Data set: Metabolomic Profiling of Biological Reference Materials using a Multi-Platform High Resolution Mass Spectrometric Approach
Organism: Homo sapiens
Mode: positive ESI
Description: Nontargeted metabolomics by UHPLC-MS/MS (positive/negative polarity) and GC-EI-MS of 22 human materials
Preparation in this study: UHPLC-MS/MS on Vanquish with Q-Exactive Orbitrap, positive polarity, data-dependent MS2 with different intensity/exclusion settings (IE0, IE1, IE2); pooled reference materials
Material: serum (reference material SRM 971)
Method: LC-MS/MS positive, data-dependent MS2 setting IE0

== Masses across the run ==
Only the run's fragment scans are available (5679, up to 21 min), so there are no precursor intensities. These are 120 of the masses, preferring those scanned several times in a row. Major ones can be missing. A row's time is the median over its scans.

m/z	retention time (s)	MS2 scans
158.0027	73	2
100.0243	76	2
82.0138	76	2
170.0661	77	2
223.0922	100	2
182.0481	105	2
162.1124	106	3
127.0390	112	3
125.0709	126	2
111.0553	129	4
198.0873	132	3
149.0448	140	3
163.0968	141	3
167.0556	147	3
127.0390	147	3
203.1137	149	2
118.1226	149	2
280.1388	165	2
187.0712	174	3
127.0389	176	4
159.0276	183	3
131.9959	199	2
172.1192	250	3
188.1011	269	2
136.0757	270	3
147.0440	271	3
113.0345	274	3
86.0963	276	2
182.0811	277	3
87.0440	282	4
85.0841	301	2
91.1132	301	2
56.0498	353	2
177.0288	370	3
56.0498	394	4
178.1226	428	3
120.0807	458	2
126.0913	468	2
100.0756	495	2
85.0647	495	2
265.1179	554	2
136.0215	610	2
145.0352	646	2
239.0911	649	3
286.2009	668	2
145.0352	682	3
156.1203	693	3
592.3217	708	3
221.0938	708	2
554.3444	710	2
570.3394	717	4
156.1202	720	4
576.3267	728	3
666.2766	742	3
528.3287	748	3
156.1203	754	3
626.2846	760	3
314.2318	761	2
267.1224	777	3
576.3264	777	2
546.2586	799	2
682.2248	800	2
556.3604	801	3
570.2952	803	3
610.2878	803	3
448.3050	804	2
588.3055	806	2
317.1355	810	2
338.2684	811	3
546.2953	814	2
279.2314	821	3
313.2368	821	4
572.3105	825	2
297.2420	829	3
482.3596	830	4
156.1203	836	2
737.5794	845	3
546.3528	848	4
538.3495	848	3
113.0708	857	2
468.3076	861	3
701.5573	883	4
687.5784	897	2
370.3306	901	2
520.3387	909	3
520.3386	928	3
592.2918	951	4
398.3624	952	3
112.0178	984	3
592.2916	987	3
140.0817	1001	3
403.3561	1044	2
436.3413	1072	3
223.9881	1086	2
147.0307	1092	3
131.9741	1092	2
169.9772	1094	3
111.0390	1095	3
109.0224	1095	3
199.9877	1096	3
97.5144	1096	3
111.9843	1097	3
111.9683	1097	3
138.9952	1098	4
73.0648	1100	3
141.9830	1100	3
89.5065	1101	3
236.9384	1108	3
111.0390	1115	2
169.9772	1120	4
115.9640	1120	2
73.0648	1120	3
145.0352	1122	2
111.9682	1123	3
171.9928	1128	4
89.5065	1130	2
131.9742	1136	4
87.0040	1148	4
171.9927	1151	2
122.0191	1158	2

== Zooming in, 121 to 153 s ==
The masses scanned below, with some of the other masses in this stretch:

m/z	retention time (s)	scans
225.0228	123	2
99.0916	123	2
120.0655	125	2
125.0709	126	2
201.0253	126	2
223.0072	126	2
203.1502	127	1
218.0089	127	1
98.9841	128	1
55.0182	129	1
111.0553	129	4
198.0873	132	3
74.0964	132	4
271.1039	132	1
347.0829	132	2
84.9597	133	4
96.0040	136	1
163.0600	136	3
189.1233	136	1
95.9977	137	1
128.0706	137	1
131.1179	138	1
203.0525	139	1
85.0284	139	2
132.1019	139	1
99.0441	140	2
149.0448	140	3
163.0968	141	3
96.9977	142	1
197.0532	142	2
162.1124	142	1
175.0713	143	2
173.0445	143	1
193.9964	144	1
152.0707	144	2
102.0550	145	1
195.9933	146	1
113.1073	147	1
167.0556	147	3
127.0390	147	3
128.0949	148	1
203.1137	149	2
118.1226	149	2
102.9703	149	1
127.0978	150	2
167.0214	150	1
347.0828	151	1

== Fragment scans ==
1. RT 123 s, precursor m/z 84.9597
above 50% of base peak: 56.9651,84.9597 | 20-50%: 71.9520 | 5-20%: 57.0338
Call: Neutral losses: CO to 56.9651.

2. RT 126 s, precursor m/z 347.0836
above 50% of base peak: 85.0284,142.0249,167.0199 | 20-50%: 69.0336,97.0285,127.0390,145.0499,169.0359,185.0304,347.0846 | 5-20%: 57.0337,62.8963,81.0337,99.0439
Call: Likely formula C11H14N4O9 ([M+H]+, ion C11H15N4O9+).
Annotated peaks:
  347.0846: precursor
  185.0304: C5H5N4O4+ (C6H10O5 lost)
  169.0359: C5H5N4O3+ (C6H10O6 lost)
  167.0199: C5H3N4O3+ (C6H12O6 lost)
  142.0249: C4H4N3O3+
  127.0390: C6H7O3+
  99.0439: C5H7O2+
  97.0285: C5H5O2+
  85.0284: C4H5O2+
  81.0337: C5H5O+
  69.0336: C4H5O+
  57.0337: C3H5O+

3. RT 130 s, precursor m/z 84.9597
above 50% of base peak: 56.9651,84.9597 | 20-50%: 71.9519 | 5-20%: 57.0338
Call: Neutral losses: CO to 56.9651.

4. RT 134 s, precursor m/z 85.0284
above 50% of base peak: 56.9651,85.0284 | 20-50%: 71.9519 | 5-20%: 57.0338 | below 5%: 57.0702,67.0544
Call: Likely formula C4H4O2 ([M+H]+, ion C4H5O2+).

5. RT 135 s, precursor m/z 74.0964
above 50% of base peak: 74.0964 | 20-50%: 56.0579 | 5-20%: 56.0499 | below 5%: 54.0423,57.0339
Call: The ion is C4H12N+.

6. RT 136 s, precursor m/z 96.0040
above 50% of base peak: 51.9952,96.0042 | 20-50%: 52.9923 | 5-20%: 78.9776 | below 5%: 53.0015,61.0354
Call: Likely formula CH3ClN2O ([M+H]+, ion CH4ClN2O+). What was isolated is the M+1 isotope of that ion.

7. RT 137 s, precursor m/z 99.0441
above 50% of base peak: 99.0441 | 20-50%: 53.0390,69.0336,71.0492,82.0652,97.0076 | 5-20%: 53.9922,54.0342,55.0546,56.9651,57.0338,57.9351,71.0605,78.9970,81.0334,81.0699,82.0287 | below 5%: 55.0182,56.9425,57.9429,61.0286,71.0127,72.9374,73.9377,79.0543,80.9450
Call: The ion is C5H7O2+.

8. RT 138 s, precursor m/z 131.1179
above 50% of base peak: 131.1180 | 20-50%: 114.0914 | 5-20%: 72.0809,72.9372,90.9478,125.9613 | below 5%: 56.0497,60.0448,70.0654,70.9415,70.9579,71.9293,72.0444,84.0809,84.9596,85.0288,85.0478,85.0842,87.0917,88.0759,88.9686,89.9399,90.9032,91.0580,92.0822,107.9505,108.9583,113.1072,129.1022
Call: Tentatively N-acetylputrescine, CC(=O)NCCCCN (C6H14N2O, [M+H]+). Likely class: Carboximidic acids and derivatives.
Annotated peaks:
  131.1180: precursor
  114.0914: C6H12NO+ (NH3 lost)
  113.1072: C6H13N2+ (H2O lost)
  88.0759: C4H10NO+ (C2H5N lost)
  84.0809: C5H10N+ (CH5NO lost)
  72.0809: C4H10N+ (C2H5NO lost)
  72.0444: C3H6NO+ (C3H9N lost)
Candidates for C6H14N2O [M+H]+, with the chance of each:
  N-acetylputrescine, CC(=O)NCCCCN: 57%
  other: 43%

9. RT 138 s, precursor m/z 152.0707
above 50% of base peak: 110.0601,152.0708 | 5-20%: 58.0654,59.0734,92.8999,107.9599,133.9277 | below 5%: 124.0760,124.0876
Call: Tentatively Acetaminophen, CC(=O)Nc1ccc(O)cc1 (C8H9NO2, [M+H]+).
Annotated peaks:
  152.0708: precursor
  124.0760: C7H10NO+ (CO lost)
  110.0601: C6H8NO+ (C2H2O lost)
Candidates for C8H9NO2 [M+H]+, with the chance of each:
  Acetaminophen, CC(=O)Nc1ccc(O)cc1: 70%
  other: 30%

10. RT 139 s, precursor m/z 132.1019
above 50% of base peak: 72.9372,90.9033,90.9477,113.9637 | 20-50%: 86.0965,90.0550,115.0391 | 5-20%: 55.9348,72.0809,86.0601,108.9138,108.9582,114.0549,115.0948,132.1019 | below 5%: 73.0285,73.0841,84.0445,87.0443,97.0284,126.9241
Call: The ion is C6H14NO2+. A better scan would help confirm this. Some main peaks are unassigned, so the spectrum may be mixed.

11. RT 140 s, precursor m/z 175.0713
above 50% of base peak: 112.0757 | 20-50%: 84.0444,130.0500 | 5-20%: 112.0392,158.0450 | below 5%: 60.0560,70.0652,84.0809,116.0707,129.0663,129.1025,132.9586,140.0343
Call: The ion is C6H11N2O4+.

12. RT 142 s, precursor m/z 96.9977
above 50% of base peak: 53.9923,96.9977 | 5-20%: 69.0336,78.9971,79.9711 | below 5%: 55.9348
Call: Neutral losses: HNCO to 53.9923.

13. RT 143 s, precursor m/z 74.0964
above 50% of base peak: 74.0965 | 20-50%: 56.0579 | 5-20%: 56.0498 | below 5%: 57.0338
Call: The ion is C4H12N+.

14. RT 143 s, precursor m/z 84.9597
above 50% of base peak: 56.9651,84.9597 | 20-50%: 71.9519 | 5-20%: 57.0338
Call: Neutral losses: CO to 56.9651.

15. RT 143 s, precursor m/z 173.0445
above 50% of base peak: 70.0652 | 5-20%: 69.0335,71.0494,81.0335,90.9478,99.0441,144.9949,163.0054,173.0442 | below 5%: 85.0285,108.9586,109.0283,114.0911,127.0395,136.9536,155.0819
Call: Fragments with one fitting formula: 99.0441 C5H7O2+, 81.0335 C5H5O+, 71.0494 C4H7O+, 69.0335 C4H5O+.

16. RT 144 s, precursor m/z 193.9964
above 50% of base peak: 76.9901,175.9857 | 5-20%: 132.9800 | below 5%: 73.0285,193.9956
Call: Neutral losses: H2O to 175.9857. Ranked ion formulas (unconfirmed): C4H5ClN3O4+, score 0.38.

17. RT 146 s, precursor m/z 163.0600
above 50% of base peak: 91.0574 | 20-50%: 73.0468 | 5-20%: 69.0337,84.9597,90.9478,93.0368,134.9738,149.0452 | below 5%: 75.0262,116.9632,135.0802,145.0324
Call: The ion is C6H11O5+. A better scan would help confirm this. Some main peaks are unassigned, so the spectrum may be mixed.

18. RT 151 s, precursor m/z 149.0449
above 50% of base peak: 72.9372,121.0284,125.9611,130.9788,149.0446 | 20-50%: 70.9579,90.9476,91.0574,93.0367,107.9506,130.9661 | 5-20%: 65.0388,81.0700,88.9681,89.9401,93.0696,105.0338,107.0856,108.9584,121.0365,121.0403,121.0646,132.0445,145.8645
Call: No confident match or formula.

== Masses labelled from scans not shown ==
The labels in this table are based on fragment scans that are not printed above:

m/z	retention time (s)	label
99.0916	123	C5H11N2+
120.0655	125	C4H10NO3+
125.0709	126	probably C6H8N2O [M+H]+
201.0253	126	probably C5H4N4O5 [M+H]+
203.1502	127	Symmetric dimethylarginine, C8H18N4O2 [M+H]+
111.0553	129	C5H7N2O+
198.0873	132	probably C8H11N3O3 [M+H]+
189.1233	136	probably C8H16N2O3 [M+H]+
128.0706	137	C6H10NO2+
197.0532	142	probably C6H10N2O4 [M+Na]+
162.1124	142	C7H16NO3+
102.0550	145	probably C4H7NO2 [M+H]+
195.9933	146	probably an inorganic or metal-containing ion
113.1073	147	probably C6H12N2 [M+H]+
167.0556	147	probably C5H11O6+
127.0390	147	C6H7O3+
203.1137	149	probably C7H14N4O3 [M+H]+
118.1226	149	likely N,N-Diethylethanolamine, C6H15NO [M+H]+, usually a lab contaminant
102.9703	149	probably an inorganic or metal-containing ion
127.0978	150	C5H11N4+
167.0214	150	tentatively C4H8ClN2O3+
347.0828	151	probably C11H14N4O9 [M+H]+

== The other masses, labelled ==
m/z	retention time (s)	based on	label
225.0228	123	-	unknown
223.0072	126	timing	probably [M+Na]+ of the molecule that gives 201.0253 (C5H4N4O5)
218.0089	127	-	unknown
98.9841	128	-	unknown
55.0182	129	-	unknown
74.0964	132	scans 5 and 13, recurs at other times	probably C4H12N+ (perhaps background, or a peak's tail)
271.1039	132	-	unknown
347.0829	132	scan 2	probably C11H14N4O9 [M+H]+
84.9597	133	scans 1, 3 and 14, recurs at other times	unknown (perhaps background, or a peak's tail)
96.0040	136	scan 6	perhaps an isotope peak of CH4ClN2O+
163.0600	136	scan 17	probably C6H11O5+ (the spectrum may be mixed)
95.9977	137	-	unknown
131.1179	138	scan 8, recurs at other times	tentatively N-acetylputrescine, C6H14N2O [M+H]+ (perhaps background, or a peak's tail)
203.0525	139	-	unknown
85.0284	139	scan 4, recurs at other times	probably C4H4O2 [M+H]+ (perhaps background, or a peak's tail)
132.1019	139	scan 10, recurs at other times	probably C6H14NO2+ (the spectrum may be mixed) (perhaps background, or a peak's tail)
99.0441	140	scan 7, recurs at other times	probably C5H7O2+ (perhaps background, or a peak's tail)
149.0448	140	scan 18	unknown
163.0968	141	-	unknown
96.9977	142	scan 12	unknown
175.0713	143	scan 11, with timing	probably [M+H]+ of the molecule that gives 197.0532 (C6H10N2O4)
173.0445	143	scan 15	unknown
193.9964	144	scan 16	unknown
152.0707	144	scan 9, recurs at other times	tentatively Acetaminophen, C8H9NO2 [M+H]+ (perhaps background, or a peak's tail)
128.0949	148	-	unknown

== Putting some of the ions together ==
- At 126 s, 2 masses probably come from one molecule, C5H4N4O5: 201.0253 [M+H]+ and 223.0072 [M+Na]+.
- At 142 s, 2 masses probably come from one molecule, C6H10N2O4: 197.0532 [M+Na]+ and 175.0713 [M+H]+.